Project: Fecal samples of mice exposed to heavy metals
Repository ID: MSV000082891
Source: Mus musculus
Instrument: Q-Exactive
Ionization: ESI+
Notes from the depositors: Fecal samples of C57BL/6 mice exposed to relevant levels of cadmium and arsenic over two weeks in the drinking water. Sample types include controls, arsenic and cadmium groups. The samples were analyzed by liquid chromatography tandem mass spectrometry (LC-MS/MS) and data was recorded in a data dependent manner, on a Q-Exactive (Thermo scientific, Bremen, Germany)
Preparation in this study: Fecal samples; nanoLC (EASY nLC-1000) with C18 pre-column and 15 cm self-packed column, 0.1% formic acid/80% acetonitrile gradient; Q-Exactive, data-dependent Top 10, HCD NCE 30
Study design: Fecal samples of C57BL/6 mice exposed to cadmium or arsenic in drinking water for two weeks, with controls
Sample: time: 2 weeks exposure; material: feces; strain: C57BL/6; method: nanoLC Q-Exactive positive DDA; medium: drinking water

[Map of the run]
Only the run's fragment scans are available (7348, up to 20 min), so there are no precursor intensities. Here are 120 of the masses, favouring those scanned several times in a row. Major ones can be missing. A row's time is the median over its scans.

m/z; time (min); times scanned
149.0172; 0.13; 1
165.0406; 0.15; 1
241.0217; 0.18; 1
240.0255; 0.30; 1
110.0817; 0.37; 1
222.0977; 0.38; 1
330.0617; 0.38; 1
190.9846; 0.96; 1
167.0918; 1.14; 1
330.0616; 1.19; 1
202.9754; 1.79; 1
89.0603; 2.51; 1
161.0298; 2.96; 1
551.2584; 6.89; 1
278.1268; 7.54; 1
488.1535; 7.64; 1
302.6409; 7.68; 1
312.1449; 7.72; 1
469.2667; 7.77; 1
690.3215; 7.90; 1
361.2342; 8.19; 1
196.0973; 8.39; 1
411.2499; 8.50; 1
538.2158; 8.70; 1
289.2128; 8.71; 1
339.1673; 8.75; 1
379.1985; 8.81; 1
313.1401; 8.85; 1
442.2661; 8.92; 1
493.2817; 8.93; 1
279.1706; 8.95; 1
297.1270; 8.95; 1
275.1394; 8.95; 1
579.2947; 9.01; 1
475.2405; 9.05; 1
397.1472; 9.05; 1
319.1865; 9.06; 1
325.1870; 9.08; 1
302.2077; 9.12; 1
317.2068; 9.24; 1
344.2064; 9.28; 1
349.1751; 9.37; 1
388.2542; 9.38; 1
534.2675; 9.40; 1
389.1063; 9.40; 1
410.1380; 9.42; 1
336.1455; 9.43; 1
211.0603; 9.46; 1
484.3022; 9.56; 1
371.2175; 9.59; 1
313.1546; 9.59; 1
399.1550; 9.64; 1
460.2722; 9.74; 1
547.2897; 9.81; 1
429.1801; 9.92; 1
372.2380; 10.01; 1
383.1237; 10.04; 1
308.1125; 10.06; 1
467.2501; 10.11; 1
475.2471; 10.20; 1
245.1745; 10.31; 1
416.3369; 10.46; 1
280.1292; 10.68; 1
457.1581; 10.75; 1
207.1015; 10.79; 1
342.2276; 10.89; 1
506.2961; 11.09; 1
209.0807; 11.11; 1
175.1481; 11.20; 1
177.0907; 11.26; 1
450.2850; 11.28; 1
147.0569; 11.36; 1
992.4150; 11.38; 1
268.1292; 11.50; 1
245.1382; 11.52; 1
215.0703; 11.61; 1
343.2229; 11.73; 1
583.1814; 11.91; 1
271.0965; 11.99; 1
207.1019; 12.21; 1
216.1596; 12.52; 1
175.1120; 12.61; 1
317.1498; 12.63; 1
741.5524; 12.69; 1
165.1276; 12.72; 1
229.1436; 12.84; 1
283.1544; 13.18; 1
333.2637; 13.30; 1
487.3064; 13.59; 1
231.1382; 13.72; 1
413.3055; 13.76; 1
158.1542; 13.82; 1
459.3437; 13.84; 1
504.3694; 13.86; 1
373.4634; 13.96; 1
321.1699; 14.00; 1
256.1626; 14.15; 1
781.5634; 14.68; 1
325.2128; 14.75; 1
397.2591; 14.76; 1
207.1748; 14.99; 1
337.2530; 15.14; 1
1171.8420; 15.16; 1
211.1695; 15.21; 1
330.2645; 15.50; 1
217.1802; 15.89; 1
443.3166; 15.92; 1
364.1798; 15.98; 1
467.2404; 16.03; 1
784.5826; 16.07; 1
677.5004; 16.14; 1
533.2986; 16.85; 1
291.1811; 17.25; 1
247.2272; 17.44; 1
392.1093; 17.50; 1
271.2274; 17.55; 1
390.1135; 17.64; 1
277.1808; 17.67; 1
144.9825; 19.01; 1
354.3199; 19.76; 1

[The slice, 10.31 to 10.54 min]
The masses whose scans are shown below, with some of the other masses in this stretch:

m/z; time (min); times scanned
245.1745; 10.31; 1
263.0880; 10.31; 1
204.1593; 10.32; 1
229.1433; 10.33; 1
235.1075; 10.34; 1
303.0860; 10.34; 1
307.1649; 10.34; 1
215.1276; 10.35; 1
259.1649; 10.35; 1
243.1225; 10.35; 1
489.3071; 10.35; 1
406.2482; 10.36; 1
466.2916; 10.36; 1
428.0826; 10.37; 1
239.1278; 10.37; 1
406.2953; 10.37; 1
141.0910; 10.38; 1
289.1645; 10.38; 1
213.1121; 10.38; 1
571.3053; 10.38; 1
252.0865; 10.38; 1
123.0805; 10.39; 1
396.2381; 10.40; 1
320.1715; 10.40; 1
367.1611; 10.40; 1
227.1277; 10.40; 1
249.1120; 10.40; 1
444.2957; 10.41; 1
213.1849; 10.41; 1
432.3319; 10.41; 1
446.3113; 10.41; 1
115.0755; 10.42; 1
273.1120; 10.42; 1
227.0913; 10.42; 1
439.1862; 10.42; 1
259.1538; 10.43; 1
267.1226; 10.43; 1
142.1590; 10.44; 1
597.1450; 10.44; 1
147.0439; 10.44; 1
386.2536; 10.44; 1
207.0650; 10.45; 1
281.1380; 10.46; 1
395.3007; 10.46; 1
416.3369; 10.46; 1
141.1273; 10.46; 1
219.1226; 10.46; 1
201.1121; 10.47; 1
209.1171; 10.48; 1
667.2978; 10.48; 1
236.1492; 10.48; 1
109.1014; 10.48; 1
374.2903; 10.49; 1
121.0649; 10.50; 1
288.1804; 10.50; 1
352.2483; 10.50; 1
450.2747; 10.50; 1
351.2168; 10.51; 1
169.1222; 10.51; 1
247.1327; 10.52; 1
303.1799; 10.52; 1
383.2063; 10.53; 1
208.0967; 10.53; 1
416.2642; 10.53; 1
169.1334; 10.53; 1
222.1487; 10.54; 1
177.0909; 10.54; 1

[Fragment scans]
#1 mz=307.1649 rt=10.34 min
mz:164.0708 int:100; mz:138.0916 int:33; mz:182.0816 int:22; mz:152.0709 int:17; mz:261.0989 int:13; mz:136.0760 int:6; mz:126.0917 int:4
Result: Composition C16H23N2O4+; not identified further. Estimated probability 0.99.
Peak assignments: 126.0917 = C7H12NO+ | 136.0760 = C8H10NO+ | 138.0916 = C8H12NO+ | 152.0709 = C8H10NO2+ | 164.0708 = C9H10NO2+ | 182.0816 = C9H12NO3+

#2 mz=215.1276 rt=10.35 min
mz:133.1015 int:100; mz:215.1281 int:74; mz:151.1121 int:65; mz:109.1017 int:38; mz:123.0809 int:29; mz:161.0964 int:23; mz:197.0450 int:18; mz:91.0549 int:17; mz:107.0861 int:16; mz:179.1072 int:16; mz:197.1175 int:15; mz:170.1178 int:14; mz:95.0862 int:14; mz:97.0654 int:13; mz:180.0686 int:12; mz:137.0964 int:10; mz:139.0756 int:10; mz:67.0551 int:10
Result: Tentatively the lipid FA 11:2;O2 (C11H18O4, [M+H]+). Estimated probability 0.59.
Peak assignments: 67.0551 = C5H7+ | 91.0549 = C7H7+ | 95.0862 = C7H11+ | 97.0654 = C6H9O+ | 107.0861 = C8H11+ | 109.1017 = C8H13+ | 123.0809 = C8H11O+ | 133.1015 = C10H13+ | 137.0964 = C9H13O+ | 139.0756 = C8H11O2+ | 151.1121 = C10H15O+ | 161.0964 = C11H13O+ | 179.1072 = C11H15O2+ | 197.1175 = C11H17O3+ | 215.1281 = C11H19O4+ (precursor)

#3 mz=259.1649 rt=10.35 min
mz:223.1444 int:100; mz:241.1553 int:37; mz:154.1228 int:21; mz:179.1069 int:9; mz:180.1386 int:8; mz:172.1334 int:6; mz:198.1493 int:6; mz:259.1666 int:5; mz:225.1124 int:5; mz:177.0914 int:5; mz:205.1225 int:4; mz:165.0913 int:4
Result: C12H23N2O4+; most likely C12H22N2O4 as [M+H]+. No structure assigned. Estimated probability 0.88. Likely class: Fatty Acyls.
Peak assignments: 154.1228 = C9H16NO+ | 165.0913 = C10H13O2+ | 172.1334 = C9H18NO2+ | 177.0914 = C11H13O2+ | 179.1069 = C11H15O2+ | 180.1386 = C11H18NO+ | 198.1493 = C11H20NO2+ | 223.1444 = C12H19N2O2+ | 241.1553 = C12H21N2O3+ | 259.1666 = C12H23N2O4+ (precursor)

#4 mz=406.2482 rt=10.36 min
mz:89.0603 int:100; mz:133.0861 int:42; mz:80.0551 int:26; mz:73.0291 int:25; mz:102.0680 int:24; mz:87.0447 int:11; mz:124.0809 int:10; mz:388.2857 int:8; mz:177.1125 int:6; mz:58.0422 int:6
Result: Fragments with one fitting formula: 89.0603 C4H9O2+, 87.0447 C4H7O2+, 73.0291 C3H5O2+.

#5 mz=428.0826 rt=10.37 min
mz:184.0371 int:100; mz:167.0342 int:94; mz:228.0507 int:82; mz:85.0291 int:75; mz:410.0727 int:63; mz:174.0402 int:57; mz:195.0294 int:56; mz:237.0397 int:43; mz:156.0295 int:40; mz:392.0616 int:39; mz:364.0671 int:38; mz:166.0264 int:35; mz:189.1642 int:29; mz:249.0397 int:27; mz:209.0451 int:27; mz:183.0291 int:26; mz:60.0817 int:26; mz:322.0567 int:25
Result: The ion is best explained as C17H18NO12+.
Peak assignments: 60.0817 = C3H10N+ | 85.0291 = C4H5O2+ | 156.0295 = C6H6NO4+ | 166.0264 = C8H6O4+• | 167.0342 = C8H7O4+ | 174.0402 = C6H8NO5+ | 183.0291 = C8H7O5+ | 184.0371 = C8H8O5+• | 195.0294 = C9H7O5+ | 209.0451 = C10H9O5+ | 228.0507 = C9H10NO6+ | 237.0397 = C11H9O6+ | 249.0397 = C12H9O6+ | 322.0567 = C14H12NO8+ | 364.0671 = C16H14NO9+ | 392.0616 = C17H14NO10+ | 410.0727 = C17H16NO11+

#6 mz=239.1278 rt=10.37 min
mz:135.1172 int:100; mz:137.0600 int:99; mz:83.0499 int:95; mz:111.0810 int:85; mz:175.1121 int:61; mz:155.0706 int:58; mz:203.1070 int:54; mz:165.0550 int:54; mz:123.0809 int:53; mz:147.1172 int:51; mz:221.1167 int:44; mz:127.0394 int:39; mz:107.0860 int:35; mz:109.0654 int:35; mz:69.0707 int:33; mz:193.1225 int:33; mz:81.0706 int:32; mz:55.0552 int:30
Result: Level 4: C13H18O4 | [M+H]+.
Peak assignments: 55.0552 = C4H7+ | 69.0707 = C5H9+ | 81.0706 = C6H9+ | 83.0499 = C5H7O+ | 107.0860 = C8H11+ | 109.0654 = C7H9O+ | 111.0810 = C7H11O+ | 123.0809 = C8H11O+ | 127.0394 = C6H7O3+ | 135.1172 = C10H15+ | 137.0600 = C8H9O2+ | 147.1172 = C11H15+ | 155.0706 = C8H11O3+ | 165.0550 = C9H9O3+ | 175.1121 = C12H15O+ | 193.1225 = C12H17O2+ | 203.1070 = C13H15O2+

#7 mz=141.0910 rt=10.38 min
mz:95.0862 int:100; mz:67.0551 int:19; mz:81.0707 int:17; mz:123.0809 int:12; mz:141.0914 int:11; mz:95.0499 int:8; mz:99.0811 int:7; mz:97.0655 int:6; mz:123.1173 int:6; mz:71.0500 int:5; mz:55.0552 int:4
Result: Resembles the [M+H]+ spectrum of FA 9:2 (m/z 155.1067); the precursor differs by -CH2. Formula C8H12O2, [M+H]+. Reads as one CH2 fewer (demethylated form or lower homolog). The scaffold is a hypothesis.
Peak assignments: 55.0552 = C4H7+ | 67.0551 = C5H7+ | 71.0500 = C4H7O+ | 81.0707 = C6H9+ | 95.0499 = C6H7O+ | 95.0862 = C7H11+ | 97.0655 = C6H9O+ | 99.0811 = C6H11O+ | 123.0809 = C8H11O+ | 141.0914 = C8H13O2+ (precursor)

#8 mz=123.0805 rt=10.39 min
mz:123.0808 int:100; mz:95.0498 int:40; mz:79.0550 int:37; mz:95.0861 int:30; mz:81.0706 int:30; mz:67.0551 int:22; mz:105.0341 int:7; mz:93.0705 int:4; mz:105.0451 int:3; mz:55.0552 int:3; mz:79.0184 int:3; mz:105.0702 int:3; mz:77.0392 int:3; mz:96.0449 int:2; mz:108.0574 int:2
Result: Composition C8H11O+; not identified further. Estimated probability 1.00.
Peak assignments: 55.0552 = C4H7+ | 67.0551 = C5H7+ | 77.0392 = C6H5+ | 79.0184 = C5H3O+ | 79.0550 = C6H7+ | 81.0706 = C6H9+ | 93.0705 = C7H9+ | 95.0498 = C6H7O+ | 95.0861 = C7H11+ | 105.0702 = C8H9+ | 123.0808 = C8H11O+ (precursor)

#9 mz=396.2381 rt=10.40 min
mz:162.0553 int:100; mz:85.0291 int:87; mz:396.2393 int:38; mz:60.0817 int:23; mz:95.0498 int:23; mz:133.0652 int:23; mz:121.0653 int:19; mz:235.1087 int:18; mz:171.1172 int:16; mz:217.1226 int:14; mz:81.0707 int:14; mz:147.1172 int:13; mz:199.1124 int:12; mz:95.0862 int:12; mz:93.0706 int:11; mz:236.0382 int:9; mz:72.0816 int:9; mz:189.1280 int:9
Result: CAR 14:4;O2, C21H33NO6, [M+H]+; acylcarnitine by its class-specific fragments.
Peak assignments: 60.0817 = C3H10N+ | 72.0816 = C4H10N+ | 81.0707 = C6H9+ | 85.0291 = C4H5O2+ | 93.0706 = C7H9+ | 95.0498 = C6H7O+ | 95.0862 = C7H11+ | 121.0653 = C8H9O+ | 133.0652 = C9H9O+ | 147.1172 = C11H15+ | 162.0553 = C9H8NO2+ | 171.1172 = C13H15+ | 189.1280 = C13H17O+ | 199.1124 = C14H15O+ | 217.1226 = C14H17O2+ | 396.2393 = C21H34NO6+ (precursor)

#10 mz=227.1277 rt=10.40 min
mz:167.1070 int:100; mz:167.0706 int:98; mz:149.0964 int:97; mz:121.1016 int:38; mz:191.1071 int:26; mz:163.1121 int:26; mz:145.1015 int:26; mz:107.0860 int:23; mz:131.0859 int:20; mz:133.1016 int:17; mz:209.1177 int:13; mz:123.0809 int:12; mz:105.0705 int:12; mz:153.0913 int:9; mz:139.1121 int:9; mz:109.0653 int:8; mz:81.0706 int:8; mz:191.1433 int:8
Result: Composition C12H19O4+; not identified further. Estimated probability 1.00.
Peak assignments: 81.0706 = C6H9+ | 105.0705 = C8H9+ | 107.0860 = C8H11+ | 109.0653 = C7H9O+ | 121.1016 = C9H13+ | 123.0809 = C8H11O+ | 131.0859 = C10H11+ | 133.1016 = C10H13+ | 139.1121 = C9H15O+ | 145.1015 = C11H13+ | 149.0964 = C10H13O+ | 153.0913 = C9H13O2+ | 163.1121 = C11H15O+ | 167.0706 = C9H11O3+ | 167.1070 = C10H15O2+ | 191.1071 = C12H15O2+ | 209.1177 = C12H17O3+

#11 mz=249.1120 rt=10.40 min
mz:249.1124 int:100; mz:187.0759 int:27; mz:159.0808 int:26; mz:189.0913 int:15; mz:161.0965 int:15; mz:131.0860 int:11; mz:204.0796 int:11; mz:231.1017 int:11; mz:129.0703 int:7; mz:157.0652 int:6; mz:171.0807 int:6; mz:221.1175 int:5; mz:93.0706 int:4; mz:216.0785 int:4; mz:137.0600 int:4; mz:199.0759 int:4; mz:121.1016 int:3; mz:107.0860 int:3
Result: Composition C14H17O4+; not identified further. Estimated probability 1.00.
Peak assignments: 93.0706 = C7H9+ | 107.0860 = C8H11+ | 121.1016 = C9H13+ | 129.0703 = C10H9+ | 131.0860 = C10H11+ | 137.0600 = C8H9O2+ | 157.0652 = C11H9O+ | 159.0808 = C11H11O+ | 161.0965 = C11H13O+ | 171.0807 = C12H11O+ | 187.0759 = C12H11O2+ | 189.0913 = C12H13O2+ | 199.0759 = C13H11O2+ | 204.0796 = C12H12O3+• | 216.0785 = C13H12O3+• | 221.1175 = C13H17O3+ | 231.1017 = C14H15O3+ | 249.1124 = C14H17O4+ (precursor)

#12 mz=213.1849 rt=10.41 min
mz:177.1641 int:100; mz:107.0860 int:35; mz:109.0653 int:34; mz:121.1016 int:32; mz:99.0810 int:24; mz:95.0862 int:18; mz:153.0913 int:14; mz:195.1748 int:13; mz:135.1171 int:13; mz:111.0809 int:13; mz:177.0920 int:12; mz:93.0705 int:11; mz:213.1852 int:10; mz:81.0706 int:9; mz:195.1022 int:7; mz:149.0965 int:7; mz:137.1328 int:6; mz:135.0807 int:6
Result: C13H25O2+; most likely C13H24O2 as [M+H]+. No structure assigned. A better scan would help confirm this. Estimated probability 0.91.
Peak assignments: 81.0706 = C6H9+ | 93.0705 = C7H9+ | 95.0862 = C7H11+ | 99.0810 = C6H11O+ | 107.0860 = C8H11+ | 109.0653 = C7H9O+ | 111.0809 = C7H11O+ | 135.1171 = C10H15+ | 137.1328 = C10H17+ | 177.1641 = C13H21+ | 195.1748 = C13H23O+ | 213.1852 = C13H25O2+ (precursor)

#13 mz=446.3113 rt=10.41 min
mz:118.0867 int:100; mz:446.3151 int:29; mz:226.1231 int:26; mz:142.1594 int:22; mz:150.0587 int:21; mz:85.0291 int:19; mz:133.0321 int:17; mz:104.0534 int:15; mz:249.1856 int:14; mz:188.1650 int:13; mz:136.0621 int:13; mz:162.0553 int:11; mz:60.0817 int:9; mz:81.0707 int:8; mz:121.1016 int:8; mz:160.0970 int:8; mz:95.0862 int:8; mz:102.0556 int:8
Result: Fragments with one fitting formula: 142.1594 C9H20N+, 121.1016 C9H13+, 118.0867 C5H12NO2+, 102.0556 C4H8NO2+, 95.0862 C7H11+, 85.0291 C4H5O2+, 81.0707 C6H9+, 60.0817 C3H10N+.

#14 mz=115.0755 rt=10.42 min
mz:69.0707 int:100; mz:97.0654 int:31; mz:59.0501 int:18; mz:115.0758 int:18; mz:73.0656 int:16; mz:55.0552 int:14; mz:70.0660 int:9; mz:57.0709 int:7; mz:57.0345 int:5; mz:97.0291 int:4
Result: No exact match. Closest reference: Mevalolactone, CC1(O)CCOC(=O)C1 ([M+H]+ 131.0703), shifted by -15.9949 (-O). So [M+H]+ of C6H10O2. Reads as one oxygen fewer (a deoxy form). The formula is firmer than the structure.
Peak assignments: 55.0552 = C4H7+ | 57.0709 = C4H9+ | 59.0501 = C3H7O+ | 69.0707 = C5H9+ | 73.0656 = C4H9O+ | 97.0654 = C6H9O+ | 115.0758 = C6H11O2+ (precursor)

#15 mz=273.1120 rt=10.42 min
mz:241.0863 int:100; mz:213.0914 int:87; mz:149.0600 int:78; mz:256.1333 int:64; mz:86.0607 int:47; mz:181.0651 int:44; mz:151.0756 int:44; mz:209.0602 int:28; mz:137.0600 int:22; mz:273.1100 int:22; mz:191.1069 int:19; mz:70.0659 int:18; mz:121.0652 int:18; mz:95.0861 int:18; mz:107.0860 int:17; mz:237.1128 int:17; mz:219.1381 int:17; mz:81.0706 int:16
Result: Mass differences fit CH4O to 241.0863, C2H4O2 to 213.0914. Fragments with one fitting formula: 107.0860 C8H11+, 95.0861 C7H11+, 86.0607 C4H8NO+, 81.0706 C6H9+, 70.0659 C4H8N+.

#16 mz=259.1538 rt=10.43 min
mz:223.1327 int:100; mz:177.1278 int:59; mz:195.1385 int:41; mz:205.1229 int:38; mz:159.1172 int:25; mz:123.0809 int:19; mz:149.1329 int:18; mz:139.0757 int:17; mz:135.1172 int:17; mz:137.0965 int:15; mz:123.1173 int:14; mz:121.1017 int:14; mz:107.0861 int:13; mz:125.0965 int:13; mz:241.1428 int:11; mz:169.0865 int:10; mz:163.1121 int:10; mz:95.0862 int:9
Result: C13H23O5+; most likely C13H22O5 as [M+H]+. No structure assigned. Estimated probability 0.97.
Peak assignments: 95.0862 = C7H11+ | 107.0861 = C8H11+ | 121.1017 = C9H13+ | 123.0809 = C8H11O+ | 123.1173 = C9H15+ | 125.0965 = C8H13O+ | 135.1172 = C10H15+ | 137.0965 = C9H13O+ | 139.0757 = C8H11O2+ | 149.1329 = C11H17+ | 159.1172 = C12H15+ | 163.1121 = C11H15O+ | 169.0865 = C9H13O3+ | 177.1278 = C12H17O+ | 195.1385 = C12H19O2+ | 205.1229 = C13H17O2+ | 223.1327 = C13H19O3+

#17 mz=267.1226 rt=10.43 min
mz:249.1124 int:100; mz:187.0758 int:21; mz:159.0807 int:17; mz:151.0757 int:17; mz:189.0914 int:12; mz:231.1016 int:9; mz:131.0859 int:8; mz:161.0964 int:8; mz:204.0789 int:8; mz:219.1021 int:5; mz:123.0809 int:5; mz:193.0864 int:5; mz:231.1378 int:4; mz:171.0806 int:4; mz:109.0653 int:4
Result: C14H19O5+; most likely C14H18O5 as [M+H]+. No structure assigned. Estimated probability 0.91.
Peak assignments: 109.0653 = C7H9O+ | 123.0809 = C8H11O+ | 131.0859 = C10H11+ | 151.0757 = C9H11O2+ | 159.0807 = C11H11O+ | 161.0964 = C11H13O+ | 171.0806 = C12H11O+ | 187.0758 = C12H11O2+ | 189.0914 = C12H13O2+ | 193.0864 = C11H13O3+ | 219.1021 = C13H15O3+ | 231.1016 = C14H15O3+ | 249.1124 = C14H17O4+

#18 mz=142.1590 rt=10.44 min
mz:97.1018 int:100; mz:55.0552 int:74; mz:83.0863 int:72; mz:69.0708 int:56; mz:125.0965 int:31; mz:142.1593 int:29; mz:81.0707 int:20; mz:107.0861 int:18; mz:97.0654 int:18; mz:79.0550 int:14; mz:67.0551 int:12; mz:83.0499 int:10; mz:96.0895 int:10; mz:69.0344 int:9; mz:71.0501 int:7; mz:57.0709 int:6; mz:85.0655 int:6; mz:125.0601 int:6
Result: Composition C9H20N+; not identified further. Possibly formed in the source. Estimated probability 0.97.
Peak assignments: 55.0552 = C4H7+ | 57.0709 = C4H9+ | 67.0551 = C5H7+ | 69.0708 = C5H9+ | 83.0863 = C6H11+ | 97.1018 = C7H13+ | 142.1593 = C9H20N+ (precursor)

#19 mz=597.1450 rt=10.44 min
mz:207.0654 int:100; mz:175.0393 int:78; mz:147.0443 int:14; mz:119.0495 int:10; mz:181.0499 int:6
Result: Ion formula probably C26H29O16+. Estimated probability 0.79. Likely class: Organooxygen compounds.
Peak assignments: 119.0495 = C8H7O+ | 147.0443 = C9H7O2+ | 175.0393 = C10H7O3+ | 181.0499 = C9H9O4+ | 207.0654 = C11H11O4+

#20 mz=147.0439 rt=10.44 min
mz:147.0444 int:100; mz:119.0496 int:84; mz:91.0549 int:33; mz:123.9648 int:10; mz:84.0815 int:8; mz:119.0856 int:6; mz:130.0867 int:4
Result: Composition C9H7O2+; not identified further. Possibly formed in the source. Estimated probability 1.00.
Peak assignments: 91.0549 = C7H7+ | 119.0496 = C8H7O+ | 147.0444 = C9H7O2+ (precursor)

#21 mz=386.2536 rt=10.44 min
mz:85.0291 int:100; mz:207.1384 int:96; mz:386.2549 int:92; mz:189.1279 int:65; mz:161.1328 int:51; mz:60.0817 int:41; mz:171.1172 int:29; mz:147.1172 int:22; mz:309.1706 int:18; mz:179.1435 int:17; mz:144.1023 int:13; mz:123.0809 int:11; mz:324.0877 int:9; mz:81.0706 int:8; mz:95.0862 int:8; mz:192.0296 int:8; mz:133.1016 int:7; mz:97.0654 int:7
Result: Fragments are those of a acylcarnitine. Mass fits CAR 13:2;O2, C20H35NO6, as [M+H]+.
Peak assignments: 60.0817 = C3H10N+ | 81.0706 = C6H9+ | 85.0291 = C4H5O2+ | 95.0862 = C7H11+ | 97.0654 = C6H9O+ | 123.0809 = C8H11O+ | 133.1016 = C10H13+ | 144.1023 = C7H14NO2+ | 147.1172 = C11H15+ | 161.1328 = C12H17+ | 171.1172 = C13H15+ | 179.1435 = C12H19O+ | 189.1279 = C13H17O+ | 207.1384 = C13H19O2+ | 309.1706 = C17H25O5+ | 386.2549 = C20H36NO6+ (precursor)

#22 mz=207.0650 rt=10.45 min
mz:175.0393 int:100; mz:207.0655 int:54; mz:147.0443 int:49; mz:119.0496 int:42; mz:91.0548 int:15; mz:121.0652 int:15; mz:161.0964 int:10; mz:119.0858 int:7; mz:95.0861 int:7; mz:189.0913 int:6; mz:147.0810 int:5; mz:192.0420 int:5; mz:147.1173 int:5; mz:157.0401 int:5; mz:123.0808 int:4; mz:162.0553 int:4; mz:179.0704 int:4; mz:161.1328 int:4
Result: Composition C11H11O4+; not identified further. Estimated probability 1.00. Likely class: Cinnamic acids and derivatives.
Peak assignments: 91.0548 = C7H7+ | 119.0496 = C8H7O+ | 119.0858 = C9H11+ | 121.0652 = C8H9O+ | 123.0808 = C8H11O+ | 147.0443 = C9H7O2+ | 175.0393 = C10H7O3+ | 179.0704 = C10H11O3+ | 207.0655 = C11H11O4+ (precursor)

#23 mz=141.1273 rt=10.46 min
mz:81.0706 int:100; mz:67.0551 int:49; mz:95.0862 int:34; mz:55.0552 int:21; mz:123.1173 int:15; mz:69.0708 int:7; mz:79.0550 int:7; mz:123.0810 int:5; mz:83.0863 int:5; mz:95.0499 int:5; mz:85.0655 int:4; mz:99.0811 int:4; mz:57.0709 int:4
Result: Composition C9H17O+; not identified further. Estimated probability 1.00. Likely class: Organooxygen compounds.
Peak assignments: 55.0552 = C4H7+ | 57.0709 = C4H9+ | 67.0551 = C5H7+ | 69.0708 = C5H9+ | 79.0550 = C6H7+ | 81.0706 = C6H9+ | 83.0863 = C6H11+ | 85.0655 = C5H9O+ | 95.0862 = C7H11+ | 99.0811 = C6H11O+ | 123.1173 = C9H15+

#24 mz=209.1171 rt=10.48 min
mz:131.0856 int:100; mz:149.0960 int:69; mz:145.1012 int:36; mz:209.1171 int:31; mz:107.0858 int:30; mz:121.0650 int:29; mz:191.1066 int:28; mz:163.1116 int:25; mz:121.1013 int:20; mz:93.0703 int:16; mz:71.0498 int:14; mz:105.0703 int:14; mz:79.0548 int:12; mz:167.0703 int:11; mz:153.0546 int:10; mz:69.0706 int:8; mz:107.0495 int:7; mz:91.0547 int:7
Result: Tentatively 12-hydroxyjasmonic acid, O=C(O)CC1CCC(=O)C1CC=CCCO or a related isomer (C12H18O4, [M+H-H2O]+). Estimated probability 0.65.
Peak assignments: 69.0706 = C5H9+ | 71.0498 = C4H7O+ | 79.0548 = C6H7+ | 91.0547 = C7H7+ | 93.0703 = C7H9+ | 105.0703 = C8H9+ | 107.0495 = C7H7O+ | 107.0858 = C8H11+ | 121.0650 = C8H9O+ | 121.1013 = C9H13+ | 131.0856 = C10H11+ | 145.1012 = C11H13+ | 149.0960 = C10H13O+ | 153.0546 = C8H9O3+ | 163.1116 = C11H15O+ | 167.0703 = C9H11O3+ | 191.1066 = C12H15O2+ | 209.1171 = C12H17O3+ (precursor)
Possible structures for C12H18O4 [M+H-H2O]+ (probability): 23% 12-hydroxyjasmonic acid, O=C(O)CC1CCC(=O)C1CC=CCCO | 6% 4'-hydroxyjasmonic acid, CC(O)C=CCC1C(=O)CCC1CC(=O)O | 71% other

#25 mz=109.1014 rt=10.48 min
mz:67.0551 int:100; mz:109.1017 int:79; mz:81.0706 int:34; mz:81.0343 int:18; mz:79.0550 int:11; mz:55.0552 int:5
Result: Composition C8H13+; not identified further. Estimated probability 1.00.
Peak assignments: 55.0552 = C4H7+ | 67.0551 = C5H7+ | 79.0550 = C6H7+ | 81.0706 = C6H9+ | 109.1017 = C8H13+ (precursor)

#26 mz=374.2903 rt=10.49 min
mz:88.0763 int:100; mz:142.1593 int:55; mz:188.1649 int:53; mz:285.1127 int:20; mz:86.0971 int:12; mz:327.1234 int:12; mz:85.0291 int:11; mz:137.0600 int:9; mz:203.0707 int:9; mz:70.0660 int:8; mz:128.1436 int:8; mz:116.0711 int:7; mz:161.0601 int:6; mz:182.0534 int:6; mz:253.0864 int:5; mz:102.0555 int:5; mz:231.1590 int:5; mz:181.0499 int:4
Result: Ion formula probably C20H40NO5+. Estimated probability 0.59.
Peak assignments: 70.0660 = C4H8N+ | 85.0291 = C4H5O2+ | 86.0971 = C5H12N+ | 88.0763 = C4H10NO+ | 102.0555 = C4H8NO2+ | 116.0711 = C5H10NO2+ | 128.1436 = C8H18N+ | 137.0600 = C8H9O2+ | 142.1593 = C9H20N+ | 161.0601 = C10H9O2+ | 188.1649 = C10H22NO2+ | 231.1590 = C12H23O4+

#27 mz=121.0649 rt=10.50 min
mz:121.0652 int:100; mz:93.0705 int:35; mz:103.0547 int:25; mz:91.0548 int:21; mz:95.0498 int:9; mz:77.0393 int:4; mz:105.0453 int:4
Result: Composition C8H9O+; not identified further. Estimated probability 1.00.
Peak assignments: 77.0393 = C6H5+ | 91.0548 = C7H7+ | 93.0705 = C7H9+ | 95.0498 = C6H7O+ | 103.0547 = C8H7+ | 121.0652 = C8H9O+ (precursor)

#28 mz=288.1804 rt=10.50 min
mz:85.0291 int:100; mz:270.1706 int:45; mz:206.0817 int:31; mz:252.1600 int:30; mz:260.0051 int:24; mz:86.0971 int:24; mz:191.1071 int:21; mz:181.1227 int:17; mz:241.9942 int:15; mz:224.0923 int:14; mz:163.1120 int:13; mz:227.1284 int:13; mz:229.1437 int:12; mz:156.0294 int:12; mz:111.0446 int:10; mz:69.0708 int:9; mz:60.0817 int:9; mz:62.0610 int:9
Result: Lipid: CAR 7:1;O (C14H25NO5, [M+H]+).
Peak assignments: 60.0817 = C3H10N+ | 62.0610 = C2H8NO+ | 69.0708 = C5H9+ | 85.0291 = C4H5O2+ | 86.0971 = C5H12N+ | 111.0446 = C6H7O2+ | 156.0294 = C6H6NO4+ | 163.1120 = C11H15O+ | 181.1227 = C11H17O2+ | 191.1071 = C12H15O2+ | 227.1284 = C12H19O4+ | 229.1437 = C12H21O4+ | 252.1600 = C14H22NO3+ | 270.1706 = C14H24NO4+

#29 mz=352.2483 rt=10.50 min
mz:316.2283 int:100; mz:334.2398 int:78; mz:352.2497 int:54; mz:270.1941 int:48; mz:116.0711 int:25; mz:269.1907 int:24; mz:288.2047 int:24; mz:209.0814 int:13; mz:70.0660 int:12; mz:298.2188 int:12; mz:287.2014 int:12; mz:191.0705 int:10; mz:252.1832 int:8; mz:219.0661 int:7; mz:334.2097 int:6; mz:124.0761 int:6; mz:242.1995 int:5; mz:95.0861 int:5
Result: C20H34NO4+; most likely C20H33NO4 as [M+H]+. No structure assigned. Estimated probability 0.81.
Peak assignments: 70.0660 = C4H8N+ | 95.0861 = C7H11+ | 116.0711 = C5H10NO2+ | 124.0761 = C7H10NO+ | 191.0705 = C11H11O3+ | 209.0814 = C11H13O4+ | 269.1907 = C19H25O+ | 287.2014 = C19H27O2+ | 298.2188 = C20H28NO+ | 316.2283 = C20H30NO2+ | 334.2398 = C20H32NO3+ | 352.2497 = C20H34NO4+ (precursor)

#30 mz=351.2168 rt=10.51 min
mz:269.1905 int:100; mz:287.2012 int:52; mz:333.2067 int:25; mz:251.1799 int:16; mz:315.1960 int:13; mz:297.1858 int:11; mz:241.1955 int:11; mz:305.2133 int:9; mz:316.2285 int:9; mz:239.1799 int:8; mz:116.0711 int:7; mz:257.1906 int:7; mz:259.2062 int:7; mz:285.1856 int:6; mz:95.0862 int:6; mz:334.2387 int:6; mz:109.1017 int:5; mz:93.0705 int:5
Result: Composition C20H31O5+; not identified further. Estimated probability 1.00. Likely class: Prenol lipids.
Peak assignments: 93.0705 = C7H9+ | 95.0862 = C7H11+ | 109.1017 = C8H13+ | 239.1799 = C18H23+ | 241.1955 = C18H25+ | 251.1799 = C19H23+ | 257.1906 = C18H25O+ | 259.2062 = C18H27O+ | 269.1905 = C19H25O+ | 285.1856 = C19H25O2+ | 287.2012 = C19H27O2+ | 297.1858 = C20H25O2+ | 305.2133 = C19H29O3+ | 315.1960 = C20H27O3+ | 333.2067 = C20H29O4+

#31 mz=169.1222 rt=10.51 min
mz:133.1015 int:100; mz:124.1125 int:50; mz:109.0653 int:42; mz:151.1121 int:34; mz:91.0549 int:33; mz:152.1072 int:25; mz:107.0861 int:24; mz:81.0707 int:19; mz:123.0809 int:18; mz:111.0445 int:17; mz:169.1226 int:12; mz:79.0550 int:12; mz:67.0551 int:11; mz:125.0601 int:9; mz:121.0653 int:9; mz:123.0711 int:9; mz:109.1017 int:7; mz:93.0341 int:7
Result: C10H17O2+; most likely C10H16O2 as [M+H]+. No structure assigned. Estimated probability 0.94.
Peak assignments: 67.0551 = C5H7+ | 79.0550 = C6H7+ | 81.0707 = C6H9+ | 91.0549 = C7H7+ | 107.0861 = C8H11+ | 109.0653 = C7H9O+ | 109.1017 = C8H13+ | 111.0445 = C6H7O2+ | 121.0653 = C8H9O+ | 123.0809 = C8H11O+ | 125.0601 = C7H9O2+ | 133.1015 = C10H13+ | 151.1121 = C10H15O+ | 169.1226 = C10H17O2+ (precursor)

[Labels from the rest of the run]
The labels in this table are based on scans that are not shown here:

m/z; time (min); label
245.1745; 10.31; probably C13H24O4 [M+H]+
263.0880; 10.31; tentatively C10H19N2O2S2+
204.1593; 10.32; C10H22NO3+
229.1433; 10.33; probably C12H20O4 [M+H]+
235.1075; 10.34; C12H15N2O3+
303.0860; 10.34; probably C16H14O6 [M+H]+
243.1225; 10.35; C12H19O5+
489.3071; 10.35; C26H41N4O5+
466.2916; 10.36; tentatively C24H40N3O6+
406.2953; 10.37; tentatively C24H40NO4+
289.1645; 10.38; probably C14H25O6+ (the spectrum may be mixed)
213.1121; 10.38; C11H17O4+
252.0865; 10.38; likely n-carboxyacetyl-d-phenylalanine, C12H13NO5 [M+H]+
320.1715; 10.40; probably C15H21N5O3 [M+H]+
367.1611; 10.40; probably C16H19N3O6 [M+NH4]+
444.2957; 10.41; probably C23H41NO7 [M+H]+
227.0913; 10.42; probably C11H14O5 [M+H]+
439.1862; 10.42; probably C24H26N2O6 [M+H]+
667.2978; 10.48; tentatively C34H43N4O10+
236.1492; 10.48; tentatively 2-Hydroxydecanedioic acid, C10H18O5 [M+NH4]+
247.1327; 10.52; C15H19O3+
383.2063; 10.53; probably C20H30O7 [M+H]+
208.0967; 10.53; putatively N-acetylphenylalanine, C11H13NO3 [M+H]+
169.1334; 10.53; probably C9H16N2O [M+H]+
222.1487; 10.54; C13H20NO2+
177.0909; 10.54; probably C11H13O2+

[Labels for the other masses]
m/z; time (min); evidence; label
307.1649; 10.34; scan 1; C16H23N2O4+
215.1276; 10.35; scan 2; tentatively FA 11:2;O2, C11H18O4 [M+H]+
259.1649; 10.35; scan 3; probably C12H22N2O4 [M+H]+
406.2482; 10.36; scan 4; unassigned
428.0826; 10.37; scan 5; C17H18NO12+
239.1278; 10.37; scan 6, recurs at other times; probably C13H18O4 [M+H]+ (perhaps background, or a peak's tail)
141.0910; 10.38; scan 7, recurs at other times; probably C8H12O2 [M+H]+ (perhaps background, or a peak's tail)
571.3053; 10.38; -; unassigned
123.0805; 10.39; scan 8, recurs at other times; C8H11O+ (perhaps background, or a peak's tail)
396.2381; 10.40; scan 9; CAR 14:4;O2, C21H33NO6 [M+H]+
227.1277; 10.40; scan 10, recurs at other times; C12H19O4+ (perhaps background, or a peak's tail)
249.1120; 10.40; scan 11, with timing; probably [M+H-H2O]+ of the molecule that gives 267.1226 (C14H18O5)
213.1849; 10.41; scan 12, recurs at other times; probably C13H24O2 [M+H]+ (perhaps background, or a peak's tail)
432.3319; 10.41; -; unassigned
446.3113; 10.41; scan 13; unassigned
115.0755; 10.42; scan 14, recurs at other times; probably C6H10O2 [M+H]+ (perhaps background, or a peak's tail)
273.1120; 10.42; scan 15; unassigned
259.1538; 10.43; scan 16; probably C13H22O5 [M+H]+
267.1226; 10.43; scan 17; probably C14H18O5 [M+H]+
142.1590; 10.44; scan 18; probably C9H20N+
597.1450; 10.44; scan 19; tentatively C26H29O16+
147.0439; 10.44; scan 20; C9H7O2+
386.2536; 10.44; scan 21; CAR 13:2;O2, C20H35NO6 [M+H]+
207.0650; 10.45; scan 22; C11H11O4+
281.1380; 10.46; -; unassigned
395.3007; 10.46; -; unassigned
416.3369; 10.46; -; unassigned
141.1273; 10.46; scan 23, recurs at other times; C9H17O+ (perhaps background, or a peak's tail)
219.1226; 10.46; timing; probably [M+H]+ of the molecule that gives 236.1492 (tentatively 2-Hydroxydecanedioic acid)
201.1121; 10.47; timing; probably [M+H-H2O]+ of the molecule that gives 236.1492 (tentatively 2-Hydroxydecanedioic acid)
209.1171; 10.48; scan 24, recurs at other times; tentatively 12-hydroxyjasmonic acid or an isomer, C12H18O4 [M+H-H2O]+ (perhaps background, or a peak's tail)
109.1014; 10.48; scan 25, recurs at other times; C8H13+ (perhaps background, or a peak's tail)
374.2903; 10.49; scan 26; tentatively C20H40NO5+
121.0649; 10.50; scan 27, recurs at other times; C8H9O+ (perhaps background, or a peak's tail)
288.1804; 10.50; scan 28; CAR 7:1;O, C14H25NO5 [M+H]+
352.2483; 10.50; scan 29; probably C20H33NO4 [M+H]+
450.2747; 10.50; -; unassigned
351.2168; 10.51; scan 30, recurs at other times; C20H31O5+ (perhaps background, or a peak's tail)
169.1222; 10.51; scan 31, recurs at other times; probably C10H16O2 [M+H]+ (perhaps background, or a peak's tail)
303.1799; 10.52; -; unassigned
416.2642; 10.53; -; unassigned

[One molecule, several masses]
- At 10.43 min, 2 masses probably come from one molecule, C14H18O5: 267.1226 [M+H]+ and 249.1120 [M+H-H2O]+.
- At 10.48 min, 3 masses probably come from one molecule, tentatively 2-Hydroxydecanedioic acid (C10H18O5): 236.1492 [M+NH4]+, 219.1226 [M+H]+ and 201.1121 [M+H-H2O]+.